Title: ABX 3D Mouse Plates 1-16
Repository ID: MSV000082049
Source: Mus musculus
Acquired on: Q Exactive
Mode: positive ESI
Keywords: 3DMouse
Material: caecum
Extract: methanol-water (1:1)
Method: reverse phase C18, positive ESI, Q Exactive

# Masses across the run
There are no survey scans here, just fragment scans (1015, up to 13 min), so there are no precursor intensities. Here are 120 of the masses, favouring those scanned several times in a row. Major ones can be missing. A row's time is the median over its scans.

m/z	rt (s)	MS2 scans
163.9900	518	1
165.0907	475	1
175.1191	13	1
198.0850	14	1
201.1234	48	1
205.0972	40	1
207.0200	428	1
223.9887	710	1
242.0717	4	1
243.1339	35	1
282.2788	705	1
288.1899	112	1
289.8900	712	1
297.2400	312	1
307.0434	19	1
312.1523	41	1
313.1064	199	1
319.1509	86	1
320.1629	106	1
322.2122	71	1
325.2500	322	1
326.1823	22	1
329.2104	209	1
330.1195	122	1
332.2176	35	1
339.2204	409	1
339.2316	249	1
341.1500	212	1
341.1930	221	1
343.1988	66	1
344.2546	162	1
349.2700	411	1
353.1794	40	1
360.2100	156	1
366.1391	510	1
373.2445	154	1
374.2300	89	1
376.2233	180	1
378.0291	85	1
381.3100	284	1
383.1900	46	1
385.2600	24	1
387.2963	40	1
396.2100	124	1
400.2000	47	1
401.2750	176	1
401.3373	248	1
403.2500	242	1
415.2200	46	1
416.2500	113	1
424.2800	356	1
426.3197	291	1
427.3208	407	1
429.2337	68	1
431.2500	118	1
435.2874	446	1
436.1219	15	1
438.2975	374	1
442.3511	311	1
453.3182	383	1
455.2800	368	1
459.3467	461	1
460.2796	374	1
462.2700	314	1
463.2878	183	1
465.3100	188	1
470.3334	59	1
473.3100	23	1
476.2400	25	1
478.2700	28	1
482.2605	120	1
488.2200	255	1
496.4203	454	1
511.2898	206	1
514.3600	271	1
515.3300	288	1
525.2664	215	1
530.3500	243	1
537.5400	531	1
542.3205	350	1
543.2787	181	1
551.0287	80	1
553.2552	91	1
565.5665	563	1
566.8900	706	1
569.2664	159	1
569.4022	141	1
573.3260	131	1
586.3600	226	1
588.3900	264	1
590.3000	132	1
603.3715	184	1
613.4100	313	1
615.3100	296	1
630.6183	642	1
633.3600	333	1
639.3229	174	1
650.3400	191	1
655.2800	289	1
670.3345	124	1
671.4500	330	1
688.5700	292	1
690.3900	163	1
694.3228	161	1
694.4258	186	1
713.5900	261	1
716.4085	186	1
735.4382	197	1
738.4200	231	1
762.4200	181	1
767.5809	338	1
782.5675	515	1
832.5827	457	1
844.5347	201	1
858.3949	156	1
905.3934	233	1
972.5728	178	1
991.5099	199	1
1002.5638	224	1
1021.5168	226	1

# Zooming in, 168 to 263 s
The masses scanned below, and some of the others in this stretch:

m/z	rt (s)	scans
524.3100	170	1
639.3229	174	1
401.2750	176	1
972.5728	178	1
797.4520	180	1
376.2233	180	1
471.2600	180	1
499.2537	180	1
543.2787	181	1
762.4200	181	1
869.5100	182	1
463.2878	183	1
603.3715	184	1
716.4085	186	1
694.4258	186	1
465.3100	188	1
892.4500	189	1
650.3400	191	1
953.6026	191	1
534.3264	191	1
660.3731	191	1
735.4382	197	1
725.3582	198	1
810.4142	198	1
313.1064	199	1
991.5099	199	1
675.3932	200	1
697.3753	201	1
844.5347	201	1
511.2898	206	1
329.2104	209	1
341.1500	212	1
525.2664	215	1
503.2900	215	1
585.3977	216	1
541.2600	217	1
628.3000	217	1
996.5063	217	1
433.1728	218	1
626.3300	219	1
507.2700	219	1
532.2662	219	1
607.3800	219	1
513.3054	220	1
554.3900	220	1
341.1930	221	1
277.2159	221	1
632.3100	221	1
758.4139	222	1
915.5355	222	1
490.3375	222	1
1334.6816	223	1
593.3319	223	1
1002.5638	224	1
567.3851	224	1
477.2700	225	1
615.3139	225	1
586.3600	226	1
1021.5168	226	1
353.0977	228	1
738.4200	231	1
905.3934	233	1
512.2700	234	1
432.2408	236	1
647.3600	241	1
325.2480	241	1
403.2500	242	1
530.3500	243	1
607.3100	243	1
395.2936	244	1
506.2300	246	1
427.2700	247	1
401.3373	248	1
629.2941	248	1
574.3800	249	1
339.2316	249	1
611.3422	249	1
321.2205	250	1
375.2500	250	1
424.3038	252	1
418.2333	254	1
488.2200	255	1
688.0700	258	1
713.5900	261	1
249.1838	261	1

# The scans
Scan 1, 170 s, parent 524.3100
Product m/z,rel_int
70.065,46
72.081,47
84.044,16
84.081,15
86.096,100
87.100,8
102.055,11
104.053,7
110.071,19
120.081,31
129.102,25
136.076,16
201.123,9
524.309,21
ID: Small ions: 120.081 C8H10N+, 86.096 C5H12N+, 84.044 C4H6NO+, 72.081 C4H10N+, 70.065 C4H8N+. Possible markers: 120.081 (phenylalanine immonium), 86.096 (leucine or isoleucine immonium), 84.044 (glutamate or glutamine fragment).

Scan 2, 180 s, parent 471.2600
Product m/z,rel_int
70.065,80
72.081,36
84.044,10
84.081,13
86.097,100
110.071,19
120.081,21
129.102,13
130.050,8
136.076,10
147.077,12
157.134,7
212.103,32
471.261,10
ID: Ion formula probably C23H36N4NaO5+. Another ion of the same compound would help confirm this. (p = 0.72)

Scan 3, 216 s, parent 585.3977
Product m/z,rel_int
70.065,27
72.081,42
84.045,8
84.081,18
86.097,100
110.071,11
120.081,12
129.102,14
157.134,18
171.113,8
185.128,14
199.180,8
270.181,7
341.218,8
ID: Ion C28H53N6O7+, likely [M+H]+ of C28H52N6O7; structure open. This scan alone may not settle the call. (p = 0.76)

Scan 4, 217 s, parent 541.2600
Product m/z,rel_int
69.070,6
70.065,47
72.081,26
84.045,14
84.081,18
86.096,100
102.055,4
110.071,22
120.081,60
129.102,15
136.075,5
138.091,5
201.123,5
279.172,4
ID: Ion formula probably C26H38N4NaO7+. Another ion of the same compound would help confirm this. (p = 0.51)

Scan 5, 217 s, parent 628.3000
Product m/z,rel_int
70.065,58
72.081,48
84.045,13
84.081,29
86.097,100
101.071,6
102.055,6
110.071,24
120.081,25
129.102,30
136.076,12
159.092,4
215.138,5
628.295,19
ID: Small ions: 120.081 C8H10N+, 86.097 C5H12N+, 84.081 C5H10N+, 72.081 C4H10N+, 70.065 C4H8N+. Possible markers: 120.081 (phenylalanine immonium), 86.097 (leucine or isoleucine immonium), 84.081 (lysine or pipecolate immonium).

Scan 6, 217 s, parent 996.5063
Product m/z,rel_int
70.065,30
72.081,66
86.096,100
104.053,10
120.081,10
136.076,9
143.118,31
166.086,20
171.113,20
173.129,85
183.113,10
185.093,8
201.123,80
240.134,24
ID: Small ions: 173.129 C8H17N2O2+, 120.081 C8H10N+, 86.096 C5H12N+, 72.081 C4H10N+, 70.065 C4H8N+. Possible markers: 86.096 (leucine or isoleucine immonium), 70.065 (proline immonium).

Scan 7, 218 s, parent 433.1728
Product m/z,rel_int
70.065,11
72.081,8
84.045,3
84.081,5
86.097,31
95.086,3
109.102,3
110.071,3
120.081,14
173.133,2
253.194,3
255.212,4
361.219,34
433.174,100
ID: Ion formula probably C23H26N2NaO5+. This scan alone may not settle the call. (p = 0.70)

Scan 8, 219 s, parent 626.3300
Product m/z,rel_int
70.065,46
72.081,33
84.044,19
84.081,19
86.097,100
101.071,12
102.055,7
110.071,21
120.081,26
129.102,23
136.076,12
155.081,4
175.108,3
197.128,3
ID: Small ions: 120.081 C8H10N+, 110.071 C5H8N3+, 86.097 C5H12N+, 72.081 C4H10N+, 70.065 C4H8N+. Possible markers: 120.081 (phenylalanine immonium), 110.071 (histidine immonium), 86.097 (leucine or isoleucine immonium).

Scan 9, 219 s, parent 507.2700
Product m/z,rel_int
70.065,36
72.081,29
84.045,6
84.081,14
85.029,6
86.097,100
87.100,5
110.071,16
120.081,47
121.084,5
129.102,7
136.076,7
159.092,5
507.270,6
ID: Small ions: 120.081 C8H10N+, 110.071 C5H8N3+, 86.097 C5H12N+, 72.081 C4H10N+, 70.065 C4H8N+. Possible markers: 120.081 (phenylalanine immonium), 110.071 (histidine immonium), 86.097 (leucine or isoleucine immonium).

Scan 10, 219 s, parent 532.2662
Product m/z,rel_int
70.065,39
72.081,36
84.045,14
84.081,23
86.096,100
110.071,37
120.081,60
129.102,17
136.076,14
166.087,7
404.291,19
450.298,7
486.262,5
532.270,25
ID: Small ions: 120.081 C8H10N+, 110.071 C5H8N3+, 86.096 C5H12N+, 72.081 C4H10N+, 70.065 C4H8N+. Possible markers: 120.081 (phenylalanine immonium), 110.071 (histidine immonium), 86.096 (leucine or isoleucine immonium). Formula candidates: C27H38N3O8+, score 0.26; C24H42N3O8S+, score 0.10.

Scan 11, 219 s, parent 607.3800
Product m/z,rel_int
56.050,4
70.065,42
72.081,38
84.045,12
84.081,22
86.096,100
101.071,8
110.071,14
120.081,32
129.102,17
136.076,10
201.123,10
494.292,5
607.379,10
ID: Appears at about the same time as scan 3, and the two masses fit one molecule, C28H52N6O7, as [M+H]+ there and [M+Na]+ here. So this ion is probably C28H52N6NaO7+.

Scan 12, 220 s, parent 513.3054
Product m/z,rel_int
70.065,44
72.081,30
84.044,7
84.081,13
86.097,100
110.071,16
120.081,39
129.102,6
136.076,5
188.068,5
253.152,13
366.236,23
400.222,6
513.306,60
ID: Tentatively CC(C)CC(N)C(=O)NC(CC(C)C)C(=O)NC(C(=O)NC(Cc1ccccc1)C(=O)O)C(C)C or a related isomer (C26H42N4O5, [M+Na]+). (p = 0.51) Likely class: Polypeptides. Another ion of the same compound would help confirm this.

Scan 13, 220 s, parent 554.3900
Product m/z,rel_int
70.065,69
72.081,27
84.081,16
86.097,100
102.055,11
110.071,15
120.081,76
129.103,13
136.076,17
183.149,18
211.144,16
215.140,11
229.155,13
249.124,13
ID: Ion C28H52N5O6+, likely [M+H]+ of C28H51N5O6; structure open. (p = 0.79)

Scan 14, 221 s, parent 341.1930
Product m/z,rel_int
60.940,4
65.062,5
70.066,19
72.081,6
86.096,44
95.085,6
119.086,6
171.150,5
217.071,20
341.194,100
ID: Small ions: 119.086 C9H11+, 95.085 C7H11+, 86.096 C5H12N+, 72.081 C4H10N+, 70.066 C4H8N+. Possible markers: 86.096 (leucine or isoleucine immonium), 70.066 (proline immonium).

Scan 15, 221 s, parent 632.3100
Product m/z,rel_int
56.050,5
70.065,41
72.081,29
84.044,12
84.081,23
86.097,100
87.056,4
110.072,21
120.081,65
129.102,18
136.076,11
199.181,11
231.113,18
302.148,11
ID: Small ions: 120.081 C8H10N+, 86.097 C5H12N+, 84.081 C5H10N+, 72.081 C4H10N+, 70.065 C4H8N+. Possible markers: 120.081 (phenylalanine immonium), 86.097 (leucine or isoleucine immonium), 84.081 (lysine or pipecolate immonium).

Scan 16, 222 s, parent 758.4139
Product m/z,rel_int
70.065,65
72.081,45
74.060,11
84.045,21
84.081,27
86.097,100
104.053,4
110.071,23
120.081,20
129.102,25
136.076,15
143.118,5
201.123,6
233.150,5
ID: Small ions: 110.071 C5H8N3+, 86.097 C5H12N+, 84.081 C5H10N+, 72.081 C4H10N+, 70.065 C4H8N+. Possible markers: 110.071 (histidine immonium), 86.097 (leucine or isoleucine immonium), 84.081 (lysine or pipecolate immonium).

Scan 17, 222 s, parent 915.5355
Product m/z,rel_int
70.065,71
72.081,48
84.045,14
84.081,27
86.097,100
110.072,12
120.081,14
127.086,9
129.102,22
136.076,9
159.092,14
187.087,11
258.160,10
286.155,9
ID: Small ions: 120.081 C8H10N+, 86.097 C5H12N+, 84.081 C5H10N+, 72.081 C4H10N+, 70.065 C4H8N+. Possible markers: 86.097 (leucine or isoleucine immonium), 84.081 (lysine or pipecolate immonium), 70.065 (proline immonium).

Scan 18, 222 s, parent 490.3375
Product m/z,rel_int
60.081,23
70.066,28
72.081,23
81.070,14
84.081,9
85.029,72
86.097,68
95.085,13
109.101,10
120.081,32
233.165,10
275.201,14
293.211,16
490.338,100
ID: Tentatively the lipid CAR 18:1;O4 (C25H47NO8, [M+H]+). This scan alone may not settle the call. (p = 0.82)

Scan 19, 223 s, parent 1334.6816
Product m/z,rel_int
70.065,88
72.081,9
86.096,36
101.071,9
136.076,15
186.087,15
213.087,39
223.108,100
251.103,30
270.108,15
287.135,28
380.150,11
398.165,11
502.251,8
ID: Small ions: 136.076 C8H10NO+, 101.071 C4H9N2O+, 86.096 C5H12N+, 72.081 C4H10N+, 70.065 C4H8N+. Possible markers: 136.076 (tyrosine immonium), 86.096 (leucine or isoleucine immonium), 70.065 (proline immonium).

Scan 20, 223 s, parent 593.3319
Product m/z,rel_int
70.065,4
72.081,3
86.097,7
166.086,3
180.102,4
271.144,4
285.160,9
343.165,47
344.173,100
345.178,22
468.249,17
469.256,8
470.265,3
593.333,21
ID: Ion C33H45N4O6+, likely [M+H]+ of C33H44N4O6; structure open. (p = 0.74). Likely class: Tetrapyrroles and derivatives.
Possible structures for C33H44N4O6 [M+H]+ (probability):
  16% CCC1=C(C)C(Cc2[nH]c(C=C3N=C(CC4NC(=O)C(C)C4CC)C(C)=C3CCC(=O)O)c(CCC(=O)O)c2C)NC1=O (in silico)
  84% none of these

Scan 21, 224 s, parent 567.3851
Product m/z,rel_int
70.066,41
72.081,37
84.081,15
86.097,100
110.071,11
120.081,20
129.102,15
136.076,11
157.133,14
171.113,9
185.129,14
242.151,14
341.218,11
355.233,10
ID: Ion formula probably C28H51N6O6+. Another ion of the same compound would help confirm this. (p = 0.81)

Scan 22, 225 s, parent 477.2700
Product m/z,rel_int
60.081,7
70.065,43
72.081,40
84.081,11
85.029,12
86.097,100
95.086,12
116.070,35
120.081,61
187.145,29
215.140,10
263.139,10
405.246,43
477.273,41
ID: Ion C24H37N4O6+, likely [M+H]+ of C24H36N4O6; structure open. (p = 0.86). Likely class: Polypeptides. This scan alone may not settle the call.
Possible structures for C24H36N4O6 [M+H]+ (probability):
  15% CCC(C)C(NC(=O)C(N)C(C)O)C(=O)NC(Cc1ccccc1)C(=O)N1CCCC1C(=O)O (in silico)
  85% none of these

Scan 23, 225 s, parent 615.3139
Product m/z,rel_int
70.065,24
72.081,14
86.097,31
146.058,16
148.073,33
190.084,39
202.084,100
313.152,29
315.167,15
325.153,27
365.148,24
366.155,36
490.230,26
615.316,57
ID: Appears at about the same time as scan 20, and together they fit one molecule, C33H44N4O6, as [M+H]+ there and [M+Na]+ here. [M+Na]+ of C33H44N4O6; best candidate, uncertain: Urobilinogen, CCC1=C(C)C(Cc2[nH]c(Cc3[nH]c(CC4NC(=O)C(C)=C4CC)c(C)c3CCC(=O)O)c(CCC(=O)O)c2C)NC1=O. (p = 0.63). Likely class: Tetrapyrroles and derivatives.
Possible structures for C33H44N4O6 [M+Na]+ (probability):
  63% Urobilinogen, CCC1=C(C)C(Cc2[nH]c(Cc3[nH]c(CC4NC(=O)C(C)=C4CC)c(C)c3CCC(=O)O)c(CCC(=O)O)c2C)NC1=O
  4% CCC1=C(C)C(Cc2[nH]c(Cc3[nH]c(CC4NC(=O)C(CC)=C4C)c(C)c3CCC(=O)O)c(CCC(=O)O)c2C)NC1=O
  33% none of these

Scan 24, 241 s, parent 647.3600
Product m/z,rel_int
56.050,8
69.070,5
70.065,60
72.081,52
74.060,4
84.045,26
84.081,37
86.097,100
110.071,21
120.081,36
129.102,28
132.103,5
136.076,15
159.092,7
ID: Small ions: 120.081 C8H10N+, 86.097 C5H12N+, 84.081 C5H10N+, 72.081 C4H10N+, 70.065 C4H8N+. Possible markers: 120.081 (phenylalanine immonium), 86.097 (leucine or isoleucine immonium), 84.081 (lysine or pipecolate immonium). Formula candidates: C28H51N6O11+, score 0.09.

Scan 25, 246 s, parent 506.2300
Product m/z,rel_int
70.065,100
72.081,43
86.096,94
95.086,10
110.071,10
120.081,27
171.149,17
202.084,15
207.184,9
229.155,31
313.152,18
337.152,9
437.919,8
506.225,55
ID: Small ions: 120.081 C8H10N+, 95.086 C7H11+, 86.096 C5H12N+, 72.081 C4H10N+, 70.065 C4H8N+. Possible markers: 120.081 (phenylalanine immonium), 86.096 (leucine or isoleucine immonium), 70.065 (proline immonium).

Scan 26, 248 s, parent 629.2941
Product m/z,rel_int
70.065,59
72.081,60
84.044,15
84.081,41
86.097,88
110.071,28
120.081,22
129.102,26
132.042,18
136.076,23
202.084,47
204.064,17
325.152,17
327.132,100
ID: Ion C33H42N4NaO7+, likely [M+Na]+ of C33H42N4O7; structure open. (p = 0.77) Likely class: Tetrapyrroles and derivatives. Another ion of the same compound would help confirm this.

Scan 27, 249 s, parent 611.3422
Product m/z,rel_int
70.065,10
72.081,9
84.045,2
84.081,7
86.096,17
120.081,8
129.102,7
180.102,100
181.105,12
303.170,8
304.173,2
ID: Ion formula probably C33H47N4O7+. This scan alone may not settle the call. (p = 0.84)

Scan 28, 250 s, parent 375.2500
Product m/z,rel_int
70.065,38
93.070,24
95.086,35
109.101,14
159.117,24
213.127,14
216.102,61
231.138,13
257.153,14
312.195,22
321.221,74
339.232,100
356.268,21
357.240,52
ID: Precursor loses H2O to 357.240. Small ions: 159.117 C12H15+, 109.101 C8H13+, 95.086 C7H11+, 93.070 C7H9+, 70.065 C4H8N+. Possible markers: 70.065 (proline immonium).

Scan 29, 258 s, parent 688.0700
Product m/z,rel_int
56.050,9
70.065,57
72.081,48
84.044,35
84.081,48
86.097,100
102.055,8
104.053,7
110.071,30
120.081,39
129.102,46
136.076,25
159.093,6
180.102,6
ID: Small ions: 120.081 C8H10N+, 86.097 C5H12N+, 84.081 C5H10N+, 72.081 C4H10N+, 70.065 C4H8N+. Possible markers: 120.081 (phenylalanine immonium), 86.097 (leucine or isoleucine immonium), 84.081 (lysine or pipecolate immonium).

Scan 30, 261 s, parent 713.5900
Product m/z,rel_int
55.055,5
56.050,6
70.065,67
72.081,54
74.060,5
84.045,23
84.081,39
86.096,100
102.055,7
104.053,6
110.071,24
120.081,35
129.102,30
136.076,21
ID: Small ions: 120.081 C8H10N+, 86.096 C5H12N+, 84.081 C5H10N+, 72.081 C4H10N+, 70.065 C4H8N+. Possible markers: 120.081 (phenylalanine immonium), 86.096 (leucine or isoleucine immonium), 84.081 (lysine or pipecolate immonium).

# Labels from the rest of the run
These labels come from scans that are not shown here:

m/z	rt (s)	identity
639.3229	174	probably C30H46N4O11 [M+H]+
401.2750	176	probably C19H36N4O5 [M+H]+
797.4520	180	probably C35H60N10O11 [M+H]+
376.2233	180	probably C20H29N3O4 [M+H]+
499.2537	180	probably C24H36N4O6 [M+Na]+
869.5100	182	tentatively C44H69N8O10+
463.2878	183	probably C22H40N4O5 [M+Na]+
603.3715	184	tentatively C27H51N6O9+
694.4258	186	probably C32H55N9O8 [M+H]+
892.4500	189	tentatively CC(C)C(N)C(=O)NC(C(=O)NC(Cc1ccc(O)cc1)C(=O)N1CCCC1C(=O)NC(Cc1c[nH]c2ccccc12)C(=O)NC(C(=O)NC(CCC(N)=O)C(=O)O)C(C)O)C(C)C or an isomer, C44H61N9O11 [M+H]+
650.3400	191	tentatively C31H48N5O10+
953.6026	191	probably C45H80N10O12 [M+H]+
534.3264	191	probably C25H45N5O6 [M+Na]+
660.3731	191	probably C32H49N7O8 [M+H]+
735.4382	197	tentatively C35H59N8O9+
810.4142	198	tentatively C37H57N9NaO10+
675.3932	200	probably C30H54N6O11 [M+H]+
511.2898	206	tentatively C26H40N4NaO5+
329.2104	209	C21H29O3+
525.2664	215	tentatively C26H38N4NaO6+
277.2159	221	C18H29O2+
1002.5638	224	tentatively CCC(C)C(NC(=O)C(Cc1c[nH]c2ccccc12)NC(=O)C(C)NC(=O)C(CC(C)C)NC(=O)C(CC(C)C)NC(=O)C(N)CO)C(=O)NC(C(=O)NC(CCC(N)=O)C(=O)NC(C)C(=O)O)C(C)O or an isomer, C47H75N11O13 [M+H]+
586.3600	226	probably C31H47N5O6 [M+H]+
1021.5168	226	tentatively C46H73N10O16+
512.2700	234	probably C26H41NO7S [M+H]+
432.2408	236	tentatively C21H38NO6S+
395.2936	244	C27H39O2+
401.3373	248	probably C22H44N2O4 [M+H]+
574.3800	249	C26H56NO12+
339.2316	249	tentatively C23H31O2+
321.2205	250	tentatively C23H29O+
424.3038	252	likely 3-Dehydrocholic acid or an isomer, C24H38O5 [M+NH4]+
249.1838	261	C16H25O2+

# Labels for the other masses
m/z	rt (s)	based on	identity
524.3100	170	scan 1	unlabelled
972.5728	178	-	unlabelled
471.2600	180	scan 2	tentatively C23H36N4NaO5+
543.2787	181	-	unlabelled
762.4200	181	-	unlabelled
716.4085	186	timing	probably [M+Na]+ of the molecule that gives 694.4258 (C32H55N9O8)
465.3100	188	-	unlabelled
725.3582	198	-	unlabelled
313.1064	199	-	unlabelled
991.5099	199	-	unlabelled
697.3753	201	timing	probably [M+Na]+ of the molecule that gives 675.3932 (C30H54N6O11)
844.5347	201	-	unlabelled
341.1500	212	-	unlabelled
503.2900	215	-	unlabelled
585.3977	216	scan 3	probably C28H52N6O7 [M+H]+
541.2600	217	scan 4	tentatively C26H38N4NaO7+
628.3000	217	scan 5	unlabelled
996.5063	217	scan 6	unlabelled
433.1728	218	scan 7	tentatively C23H26N2NaO5+
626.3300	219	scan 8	unlabelled
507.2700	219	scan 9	unlabelled
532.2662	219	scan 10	unlabelled
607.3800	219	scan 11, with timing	probably [M+Na]+ of the molecule that gives 585.3977 (C28H52N6O7)
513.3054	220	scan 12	tentatively CC(C)CC(N)C(=O)NC(CC(C)C)C(=O)NC(C(=O)NC(Cc1ccccc1)C(=O)O)C(C)C or an isomer, C26H42N4O5 [M+Na]+
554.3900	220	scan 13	probably C28H51N5O6 [M+H]+
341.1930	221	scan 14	unlabelled
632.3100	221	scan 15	unlabelled
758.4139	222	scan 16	unlabelled
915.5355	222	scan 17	unlabelled
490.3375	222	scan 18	tentatively CAR 18:1;O4, C25H47NO8 [M+H]+
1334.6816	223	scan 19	unlabelled
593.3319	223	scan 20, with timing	probably [M+H]+ of the molecule that gives 615.3139 (tentatively Urobilinogen)
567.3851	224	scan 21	tentatively C28H51N6O6+
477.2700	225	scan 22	probably C24H36N4O6 [M+H]+
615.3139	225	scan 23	tentatively Urobilinogen, C33H44N4O6 [M+Na]+
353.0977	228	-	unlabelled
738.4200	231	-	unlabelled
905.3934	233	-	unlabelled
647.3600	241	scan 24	unlabelled
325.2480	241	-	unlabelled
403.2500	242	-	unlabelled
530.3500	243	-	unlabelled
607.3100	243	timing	probably [M+H]+ of the molecule that gives 629.2941 (C33H42N4O7)
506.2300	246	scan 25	unlabelled
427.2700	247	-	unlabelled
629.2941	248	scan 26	probably C33H42N4O7 [M+Na]+
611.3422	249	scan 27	tentatively C33H47N4O7+
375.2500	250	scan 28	unlabelled
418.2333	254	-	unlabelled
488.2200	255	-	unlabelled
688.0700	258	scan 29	unlabelled
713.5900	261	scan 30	unlabelled

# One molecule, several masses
- At 186 s, 2 masses probably come from one molecule, C32H55N9O8: 694.4258 [M+H]+ and 716.4085 [M+Na]+.
- At 200 s, 2 masses probably come from one molecule, C30H54N6O11: 675.3932 [M+H]+ and 697.3753 [M+Na]+.
- At 216 s, 2 masses probably come from one molecule, C28H52N6O7: 585.3977 [M+H]+ and 607.3800 [M+Na]+.
- At 225 s, 2 masses probably come from one molecule, tentatively Urobilinogen (C33H44N4O6): 615.3139 [M+Na]+ and 593.3319 [M+H]+.
- At 248 s, 2 masses probably come from one molecule, C33H42N4O7: 629.2941 [M+Na]+ and 607.3100 [M+H]+.